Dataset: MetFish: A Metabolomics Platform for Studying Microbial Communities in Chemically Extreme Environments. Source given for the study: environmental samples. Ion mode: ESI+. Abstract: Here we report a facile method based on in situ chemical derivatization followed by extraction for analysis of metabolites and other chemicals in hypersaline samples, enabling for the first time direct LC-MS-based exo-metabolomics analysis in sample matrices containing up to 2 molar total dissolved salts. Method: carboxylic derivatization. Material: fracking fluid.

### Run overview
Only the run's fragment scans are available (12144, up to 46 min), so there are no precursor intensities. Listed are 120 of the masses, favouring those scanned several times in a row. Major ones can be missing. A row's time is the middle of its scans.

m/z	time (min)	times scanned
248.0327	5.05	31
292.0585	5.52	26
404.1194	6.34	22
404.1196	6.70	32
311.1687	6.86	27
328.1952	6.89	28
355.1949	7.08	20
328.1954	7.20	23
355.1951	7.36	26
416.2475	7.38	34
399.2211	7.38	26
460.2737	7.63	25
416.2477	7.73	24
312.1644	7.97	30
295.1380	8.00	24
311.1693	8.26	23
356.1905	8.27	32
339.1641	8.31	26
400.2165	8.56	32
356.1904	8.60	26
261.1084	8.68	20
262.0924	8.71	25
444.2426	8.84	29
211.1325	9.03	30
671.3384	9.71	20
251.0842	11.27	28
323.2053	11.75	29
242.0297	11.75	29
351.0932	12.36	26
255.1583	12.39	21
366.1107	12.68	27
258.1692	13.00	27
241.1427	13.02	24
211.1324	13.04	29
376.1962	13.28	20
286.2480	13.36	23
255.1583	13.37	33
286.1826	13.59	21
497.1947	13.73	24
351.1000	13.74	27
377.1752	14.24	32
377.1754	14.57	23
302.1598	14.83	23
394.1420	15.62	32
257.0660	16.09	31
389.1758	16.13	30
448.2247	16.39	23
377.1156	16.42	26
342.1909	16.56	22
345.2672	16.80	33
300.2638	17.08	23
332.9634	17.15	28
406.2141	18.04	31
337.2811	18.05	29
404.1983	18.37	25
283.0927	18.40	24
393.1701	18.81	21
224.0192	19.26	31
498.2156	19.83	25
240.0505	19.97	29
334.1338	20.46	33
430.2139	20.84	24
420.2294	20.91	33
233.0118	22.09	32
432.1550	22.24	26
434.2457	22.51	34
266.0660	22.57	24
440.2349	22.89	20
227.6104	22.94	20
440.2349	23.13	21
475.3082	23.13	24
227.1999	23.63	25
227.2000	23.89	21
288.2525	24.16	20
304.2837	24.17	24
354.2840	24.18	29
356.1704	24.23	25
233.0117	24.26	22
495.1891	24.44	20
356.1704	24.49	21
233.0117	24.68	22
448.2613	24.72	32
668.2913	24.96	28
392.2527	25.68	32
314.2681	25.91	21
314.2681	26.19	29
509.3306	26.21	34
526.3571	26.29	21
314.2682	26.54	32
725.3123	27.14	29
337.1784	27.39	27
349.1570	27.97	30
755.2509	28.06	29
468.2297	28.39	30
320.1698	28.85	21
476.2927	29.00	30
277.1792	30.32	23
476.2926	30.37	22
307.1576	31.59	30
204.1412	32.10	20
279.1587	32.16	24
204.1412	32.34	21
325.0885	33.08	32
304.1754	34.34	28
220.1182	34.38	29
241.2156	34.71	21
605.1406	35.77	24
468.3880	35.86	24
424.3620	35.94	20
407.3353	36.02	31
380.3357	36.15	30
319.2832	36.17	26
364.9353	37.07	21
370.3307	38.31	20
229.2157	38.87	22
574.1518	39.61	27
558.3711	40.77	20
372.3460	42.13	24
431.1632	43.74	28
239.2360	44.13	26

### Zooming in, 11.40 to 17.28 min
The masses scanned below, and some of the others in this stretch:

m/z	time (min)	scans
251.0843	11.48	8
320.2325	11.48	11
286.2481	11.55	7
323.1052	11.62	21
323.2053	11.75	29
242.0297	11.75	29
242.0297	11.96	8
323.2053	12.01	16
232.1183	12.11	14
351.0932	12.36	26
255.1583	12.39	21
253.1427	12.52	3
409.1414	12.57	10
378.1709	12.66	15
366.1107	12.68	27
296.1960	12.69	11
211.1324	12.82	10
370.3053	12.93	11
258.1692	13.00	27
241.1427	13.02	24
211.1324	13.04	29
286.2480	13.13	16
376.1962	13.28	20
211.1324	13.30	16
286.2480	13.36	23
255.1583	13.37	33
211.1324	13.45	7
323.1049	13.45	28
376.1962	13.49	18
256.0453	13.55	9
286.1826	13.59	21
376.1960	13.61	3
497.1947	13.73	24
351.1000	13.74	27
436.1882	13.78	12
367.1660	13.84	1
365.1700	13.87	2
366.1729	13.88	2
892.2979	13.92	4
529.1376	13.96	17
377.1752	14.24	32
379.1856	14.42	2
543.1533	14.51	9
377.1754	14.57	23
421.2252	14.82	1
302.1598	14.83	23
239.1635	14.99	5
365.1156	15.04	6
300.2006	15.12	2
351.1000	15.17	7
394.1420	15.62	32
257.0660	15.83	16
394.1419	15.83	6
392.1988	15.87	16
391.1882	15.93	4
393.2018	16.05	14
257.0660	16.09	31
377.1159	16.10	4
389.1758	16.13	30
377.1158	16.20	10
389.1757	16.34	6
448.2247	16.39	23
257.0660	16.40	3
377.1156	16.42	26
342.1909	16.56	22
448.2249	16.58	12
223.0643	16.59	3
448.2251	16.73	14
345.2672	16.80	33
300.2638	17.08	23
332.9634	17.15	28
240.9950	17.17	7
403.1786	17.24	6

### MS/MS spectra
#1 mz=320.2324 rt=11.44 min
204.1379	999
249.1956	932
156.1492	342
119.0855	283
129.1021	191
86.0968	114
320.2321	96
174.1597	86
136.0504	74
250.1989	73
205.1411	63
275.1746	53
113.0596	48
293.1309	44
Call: Small ions: 156.1492 C8H18N3+, 136.0504 C6H6N3O+, 129.1021 C6H13N2O+, 119.0855 C9H11+, 86.0968 C5H12N+.

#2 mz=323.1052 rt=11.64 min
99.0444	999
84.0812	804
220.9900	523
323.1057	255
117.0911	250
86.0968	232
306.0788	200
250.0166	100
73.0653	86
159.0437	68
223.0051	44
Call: Assigned ions: 117.0911 C6H13O2+, 99.0444 C5H7O2+, 86.0968 C5H12N+, 84.0812 C5H10N+. Best ion formula, uncertain: C15H19N2O4S+.

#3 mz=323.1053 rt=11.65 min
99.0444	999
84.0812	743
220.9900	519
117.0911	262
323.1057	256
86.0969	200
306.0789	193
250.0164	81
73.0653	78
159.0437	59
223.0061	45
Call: Fragments: 306.0789 C15H16NO4S+, 250.0164 C11H8NO4S+, 117.0911 C6H13O2+, 99.0444 C5H7O2+, 86.0969 C5H12N+, 84.0812 C5H10N+. Best ion formula, uncertain: C15H19N2O4S+.

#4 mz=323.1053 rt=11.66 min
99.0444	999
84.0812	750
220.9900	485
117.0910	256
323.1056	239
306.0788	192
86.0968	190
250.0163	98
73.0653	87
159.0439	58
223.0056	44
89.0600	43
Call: Fragment formulas: 99.0444 C5H7O2+, 84.0812 C5H10N+. Best ion formula, uncertain: C15H19N2O4S+.

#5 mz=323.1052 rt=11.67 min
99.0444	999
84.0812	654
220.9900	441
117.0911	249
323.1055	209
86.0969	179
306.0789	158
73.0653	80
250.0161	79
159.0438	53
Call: Best ion formula, uncertain: C15H19N2O4S+.

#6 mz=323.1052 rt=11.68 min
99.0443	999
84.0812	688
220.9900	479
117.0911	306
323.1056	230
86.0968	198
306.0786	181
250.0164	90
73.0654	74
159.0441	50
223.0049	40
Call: Fragments: 117.0911 C6H13O2+, 99.0443 C5H7O2+, 86.0968 C5H12N+, 84.0812 C5H10N+. Best ion formula, uncertain: C15H19N2O4S+.

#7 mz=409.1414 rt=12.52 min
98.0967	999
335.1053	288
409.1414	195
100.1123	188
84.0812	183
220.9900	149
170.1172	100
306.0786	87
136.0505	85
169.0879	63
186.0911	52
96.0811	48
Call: Small ions: 100.1123 C6H14N+, 98.0967 C6H12N+, 84.0812 C5H10N+.

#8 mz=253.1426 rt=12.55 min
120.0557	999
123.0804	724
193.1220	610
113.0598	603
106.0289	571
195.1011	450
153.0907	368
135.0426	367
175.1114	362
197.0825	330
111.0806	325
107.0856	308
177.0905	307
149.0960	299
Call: C14H21O4+; most likely C14H20O4 as [M+H]+. No structure assigned.

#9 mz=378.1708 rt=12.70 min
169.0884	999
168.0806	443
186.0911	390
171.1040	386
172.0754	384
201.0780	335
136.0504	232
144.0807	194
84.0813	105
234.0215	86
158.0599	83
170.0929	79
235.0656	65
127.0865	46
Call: Small ions: 158.0599 C10H8NO+, 144.0807 C10H10N+, 84.0813 C5H10N+.

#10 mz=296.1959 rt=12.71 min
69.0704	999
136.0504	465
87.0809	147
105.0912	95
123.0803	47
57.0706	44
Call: Small ions: 136.0504 C6H6N3O+, 105.0912 C5H13O2+, 87.0809 C5H11O+, 69.0704 C5H9+.

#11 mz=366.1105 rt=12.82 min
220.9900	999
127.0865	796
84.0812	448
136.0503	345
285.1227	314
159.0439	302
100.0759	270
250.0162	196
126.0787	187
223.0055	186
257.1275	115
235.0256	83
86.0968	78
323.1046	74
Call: Assigned product ions: 159.0439 C10H7O2+, 136.0503 C6H6N3O+, 127.0865 C6H11N2O+, 84.0812 C5H10N+. C16H20N3O5S+; most likely C16H19N3O5S as [M+H]+. No structure assigned.

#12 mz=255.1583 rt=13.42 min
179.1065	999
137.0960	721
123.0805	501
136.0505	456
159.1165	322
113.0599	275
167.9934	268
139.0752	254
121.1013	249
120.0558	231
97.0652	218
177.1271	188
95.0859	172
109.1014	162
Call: The ion is C14H23O4+.

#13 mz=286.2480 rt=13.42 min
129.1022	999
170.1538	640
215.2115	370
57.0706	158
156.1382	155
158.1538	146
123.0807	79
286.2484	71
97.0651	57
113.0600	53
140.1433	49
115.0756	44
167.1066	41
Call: Fragment formulas: 215.2115 C12H27N2O+, 170.1538 C10H20NO+, 158.1538 C9H20NO+, 129.1022 C6H13N2O+. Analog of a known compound (CC=C(C)C(=O)NCCCNCCCCNC=O); mass difference +30.0470, +C2H6. (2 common, 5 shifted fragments) Formula C15H31N3O2, [M+H]+. Treat the relationship as a lead only.

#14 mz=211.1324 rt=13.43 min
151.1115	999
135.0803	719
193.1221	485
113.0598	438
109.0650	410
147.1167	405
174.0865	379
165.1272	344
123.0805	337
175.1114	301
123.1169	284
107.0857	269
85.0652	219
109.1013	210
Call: C12H19O3+; most likely C12H18O3 as [M+H]+. No structure assigned.

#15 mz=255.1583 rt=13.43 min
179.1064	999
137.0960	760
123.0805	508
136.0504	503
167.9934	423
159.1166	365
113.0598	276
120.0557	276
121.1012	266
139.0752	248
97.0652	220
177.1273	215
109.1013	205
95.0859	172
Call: Fragment formulas: 179.1064 C11H15O2+, 159.1166 C12H15+, 137.0960 C9H13O+, 123.0805 C8H11O+, 121.1012 C9H13+, 113.0598 C6H9O2+. C14H23O4+; most likely C14H22O4 as [M+H]+. No structure assigned.

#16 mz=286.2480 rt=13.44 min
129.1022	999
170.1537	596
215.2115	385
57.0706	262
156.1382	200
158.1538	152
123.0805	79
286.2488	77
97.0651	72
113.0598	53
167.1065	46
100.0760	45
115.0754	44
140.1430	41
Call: Assigned product ions: 170.1537 C10H20NO+, 129.1022 C6H13N2O+. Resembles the [M+H]+ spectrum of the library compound (CC=C(C)C(=O)NCCCNCCCCNC=O, m/z 256.2020); the precursor differs by +C2H6. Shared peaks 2, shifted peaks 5. Likely C15H31N3O2, observed as [M+H]+. Treat the relationship as a lead only.

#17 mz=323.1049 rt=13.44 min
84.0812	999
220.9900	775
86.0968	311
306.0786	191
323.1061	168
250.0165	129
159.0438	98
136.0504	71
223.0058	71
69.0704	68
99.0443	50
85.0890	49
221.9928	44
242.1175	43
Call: C15H19N2O4S+; most likely C15H18N2O4S as [M+H]+. No structure assigned.

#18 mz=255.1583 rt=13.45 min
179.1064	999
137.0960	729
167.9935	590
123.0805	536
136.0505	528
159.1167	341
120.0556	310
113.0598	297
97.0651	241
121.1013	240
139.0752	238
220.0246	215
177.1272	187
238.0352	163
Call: C14H23O4+; most likely C14H22O4 as [M+H]+. No structure assigned.

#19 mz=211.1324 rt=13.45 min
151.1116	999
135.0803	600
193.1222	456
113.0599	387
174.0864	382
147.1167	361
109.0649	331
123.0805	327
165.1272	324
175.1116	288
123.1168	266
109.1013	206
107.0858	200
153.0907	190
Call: Peaks explained: 151.1116 C10H15O+, 135.0803 C9H11O+. C12H19O3+; most likely C12H18O3 as [M+H]+. No structure assigned.

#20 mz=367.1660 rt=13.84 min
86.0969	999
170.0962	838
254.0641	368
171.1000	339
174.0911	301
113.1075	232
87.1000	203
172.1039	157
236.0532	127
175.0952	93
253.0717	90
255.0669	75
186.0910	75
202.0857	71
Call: Small ions: 170.0962 C12H12N+, 113.1075 C6H13N2+, 86.0969 C5H12N+.

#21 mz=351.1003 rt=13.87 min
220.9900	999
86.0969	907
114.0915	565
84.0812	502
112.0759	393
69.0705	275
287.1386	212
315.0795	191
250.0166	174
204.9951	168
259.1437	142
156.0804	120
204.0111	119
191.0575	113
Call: C16H19N2O5S+; most likely C16H18N2O5S as [M+H]+. No structure assigned. Likely class: Naphthalenes.

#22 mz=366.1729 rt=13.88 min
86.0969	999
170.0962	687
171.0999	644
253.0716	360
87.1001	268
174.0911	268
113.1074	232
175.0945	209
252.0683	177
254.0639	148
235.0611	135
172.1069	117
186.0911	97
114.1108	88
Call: Small ions: 170.0962 C12H12N+, 113.1074 C6H13N2+, 86.0969 C5H12N+.

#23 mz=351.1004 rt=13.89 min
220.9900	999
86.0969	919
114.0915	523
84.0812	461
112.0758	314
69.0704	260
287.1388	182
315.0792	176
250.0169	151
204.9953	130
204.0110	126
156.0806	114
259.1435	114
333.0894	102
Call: C16H19N2O5S+; most likely C16H18N2O5S as [M+H]+. No structure assigned. Likely class: Naphthalenes.

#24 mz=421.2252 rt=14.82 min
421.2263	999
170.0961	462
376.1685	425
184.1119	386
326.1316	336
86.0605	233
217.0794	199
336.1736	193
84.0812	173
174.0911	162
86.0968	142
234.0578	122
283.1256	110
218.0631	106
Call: Candidate ion formulas, none certain: C21H33N4O3S+, score 0.13. Mass differences fit C2H7N to 376.1685. Small ions: 170.0961 C12H12N+, 86.0968 C5H12N+, 86.0605 C4H8NO+, 84.0812 C5H10N+.

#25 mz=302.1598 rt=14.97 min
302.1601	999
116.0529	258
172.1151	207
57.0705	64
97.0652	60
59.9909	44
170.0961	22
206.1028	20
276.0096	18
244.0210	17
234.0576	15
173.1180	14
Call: Candidate ion formulas, none certain: C15H28NOS2+, score 0.30. Small ions: 97.0652 C6H9O+, 57.0705 C4H9+.

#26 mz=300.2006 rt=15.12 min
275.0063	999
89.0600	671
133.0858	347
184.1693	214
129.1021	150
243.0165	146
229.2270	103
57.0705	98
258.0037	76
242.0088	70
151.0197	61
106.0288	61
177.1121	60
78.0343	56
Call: Best ion formula, uncertain: C12H30NO7+. Some main peaks are unassigned, so the spectrum may be mixed.

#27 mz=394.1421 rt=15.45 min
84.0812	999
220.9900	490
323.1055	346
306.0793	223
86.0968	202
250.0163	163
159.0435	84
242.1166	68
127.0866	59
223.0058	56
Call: Fragments: 323.1055 C15H19N2O4S+, 306.0793 C15H16NO4S+, 86.0968 C5H12N+, 84.0812 C5H10N+. Best ion formula, uncertain: C18H24N3O5S+.
Ranked candidates for C18H23N3O5S [M+H]+: CCNC(=O)NCCCCCNS(=O)(=O)C1=CC(=O)c2ccccc2C1=O (in silico) (0.10) | something else (0.90)

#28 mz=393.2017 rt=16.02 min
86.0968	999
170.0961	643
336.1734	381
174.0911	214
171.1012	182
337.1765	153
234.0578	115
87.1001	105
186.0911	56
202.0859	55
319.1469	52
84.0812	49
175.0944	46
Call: C20H30N3O3S+; most likely C20H29N3O3S as [M+H]+. No structure assigned. The selected precursor is its M+1 isotope peak.

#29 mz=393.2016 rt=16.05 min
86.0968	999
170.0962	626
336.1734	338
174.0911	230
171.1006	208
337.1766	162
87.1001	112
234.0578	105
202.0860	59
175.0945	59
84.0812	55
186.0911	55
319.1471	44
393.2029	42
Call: Small ions: 170.0962 C12H12N+, 86.0968 C5H12N+, 84.0812 C5H10N+.

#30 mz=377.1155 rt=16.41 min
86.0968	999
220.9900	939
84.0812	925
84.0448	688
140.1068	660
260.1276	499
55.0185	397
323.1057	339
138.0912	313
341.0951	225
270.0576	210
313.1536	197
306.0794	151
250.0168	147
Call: Candidate ion formulas, none certain: C18H21N2O5S+, score 0.73. The first would be C18H20N2O5S as [M+H]+. Mass differences fit 2 H2O to 341.0951. Small ions: 140.1068 C8H14NO+, 138.0912 C8H12NO+, 86.0968 C5H12N+, 84.0812 C5H10N+, 84.0448 C4H6NO+.

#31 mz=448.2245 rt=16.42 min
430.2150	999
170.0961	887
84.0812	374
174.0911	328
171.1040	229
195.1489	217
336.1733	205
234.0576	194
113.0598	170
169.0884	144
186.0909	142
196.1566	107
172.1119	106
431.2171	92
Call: C23H34N3O4S+; most likely C23H33N3O4S as [M+H]+. No structure assigned. Likely class: Naphthalenes.
Ranked candidates for C23H33N3O4S [M+H]+: CC(=O)CCCC(=O)NCCCCCNS(=O)(=O)c1cccc2c(N(C)C)cccc12 (in silico) (0.21) | something else (0.79)

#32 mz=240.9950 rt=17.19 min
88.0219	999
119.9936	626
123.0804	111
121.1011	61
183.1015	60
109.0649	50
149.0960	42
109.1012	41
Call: Not annotated.

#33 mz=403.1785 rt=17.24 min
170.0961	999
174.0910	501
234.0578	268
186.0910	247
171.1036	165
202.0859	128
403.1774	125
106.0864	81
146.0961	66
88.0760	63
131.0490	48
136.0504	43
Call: Candidate ion formulas, none certain: C20H27N4O3S+, score 0.49. Small ions: 170.0961 C12H12N+, 146.0961 C10H12N+, 106.0864 C4H12NO2+, 88.0760 C4H10NO+.

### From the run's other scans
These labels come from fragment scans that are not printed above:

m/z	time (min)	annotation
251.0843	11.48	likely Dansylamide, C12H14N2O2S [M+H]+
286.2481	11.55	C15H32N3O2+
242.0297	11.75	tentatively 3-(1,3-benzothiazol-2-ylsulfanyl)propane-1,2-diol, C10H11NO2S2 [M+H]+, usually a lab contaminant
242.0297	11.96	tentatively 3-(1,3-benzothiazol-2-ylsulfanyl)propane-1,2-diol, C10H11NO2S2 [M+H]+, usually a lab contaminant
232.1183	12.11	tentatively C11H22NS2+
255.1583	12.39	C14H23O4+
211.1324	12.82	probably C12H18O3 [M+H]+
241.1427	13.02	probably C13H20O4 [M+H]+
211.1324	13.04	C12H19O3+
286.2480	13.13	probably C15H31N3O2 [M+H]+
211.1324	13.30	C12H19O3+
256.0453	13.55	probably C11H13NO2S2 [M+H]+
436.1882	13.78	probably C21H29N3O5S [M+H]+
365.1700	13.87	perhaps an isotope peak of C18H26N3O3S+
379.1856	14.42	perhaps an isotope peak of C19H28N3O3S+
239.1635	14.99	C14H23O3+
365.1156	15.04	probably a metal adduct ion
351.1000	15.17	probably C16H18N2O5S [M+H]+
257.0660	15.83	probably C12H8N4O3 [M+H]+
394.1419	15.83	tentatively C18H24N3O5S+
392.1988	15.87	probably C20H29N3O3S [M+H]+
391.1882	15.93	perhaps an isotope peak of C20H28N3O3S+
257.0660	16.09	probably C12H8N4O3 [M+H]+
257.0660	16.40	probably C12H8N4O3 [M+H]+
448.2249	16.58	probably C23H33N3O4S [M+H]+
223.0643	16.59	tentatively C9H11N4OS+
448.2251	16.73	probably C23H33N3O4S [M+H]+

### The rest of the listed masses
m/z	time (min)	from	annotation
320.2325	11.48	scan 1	unknown
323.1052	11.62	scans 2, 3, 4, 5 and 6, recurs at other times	tentatively C15H19N2O4S+ (perhaps background, or a peak's tail)
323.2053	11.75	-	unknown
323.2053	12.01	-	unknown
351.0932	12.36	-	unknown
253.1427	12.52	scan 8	probably C14H20O4 [M+H]+
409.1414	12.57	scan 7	unknown
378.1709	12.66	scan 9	unknown
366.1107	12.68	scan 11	probably C16H19N3O5S [M+H]+
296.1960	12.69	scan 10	unknown
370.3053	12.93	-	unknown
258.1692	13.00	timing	probably [M+NH4]+ of the molecule that gives 241.1427 (C13H20O4)
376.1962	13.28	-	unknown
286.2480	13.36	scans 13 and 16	probably C15H31N3O2 [M+H]+
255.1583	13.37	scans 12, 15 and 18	probably C14H22O4 [M+H]+
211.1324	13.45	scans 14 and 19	probably C12H18O3 [M+H]+
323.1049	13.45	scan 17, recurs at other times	probably C15H18N2O4S [M+H]+ (perhaps background, or a peak's tail)
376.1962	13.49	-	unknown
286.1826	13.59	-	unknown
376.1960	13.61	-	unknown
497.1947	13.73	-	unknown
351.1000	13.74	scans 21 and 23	probably C16H18N2O5S [M+H]+
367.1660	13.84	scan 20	unknown
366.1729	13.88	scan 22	unknown
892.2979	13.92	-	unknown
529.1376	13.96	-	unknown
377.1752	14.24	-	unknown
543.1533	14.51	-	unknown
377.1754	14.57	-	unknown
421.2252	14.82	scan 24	unknown
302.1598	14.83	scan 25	unknown
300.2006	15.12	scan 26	tentatively C12H30NO7+ (the spectrum may be mixed)
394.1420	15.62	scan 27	tentatively C18H24N3O5S+
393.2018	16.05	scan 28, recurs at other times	perhaps an isotope peak of C20H30N3O3S+ (perhaps background, or a peak's tail)
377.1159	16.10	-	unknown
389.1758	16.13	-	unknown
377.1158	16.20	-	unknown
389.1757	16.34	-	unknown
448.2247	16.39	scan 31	probably C23H33N3O4S [M+H]+
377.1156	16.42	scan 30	unknown
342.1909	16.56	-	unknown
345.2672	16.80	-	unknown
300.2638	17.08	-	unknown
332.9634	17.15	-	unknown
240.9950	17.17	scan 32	unknown
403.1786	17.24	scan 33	unknown

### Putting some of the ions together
- At 13.02 min, 2 masses probably come from one molecule, C13H20O4: 241.1427 [M+H]+ and 258.1692 [M+NH4]+.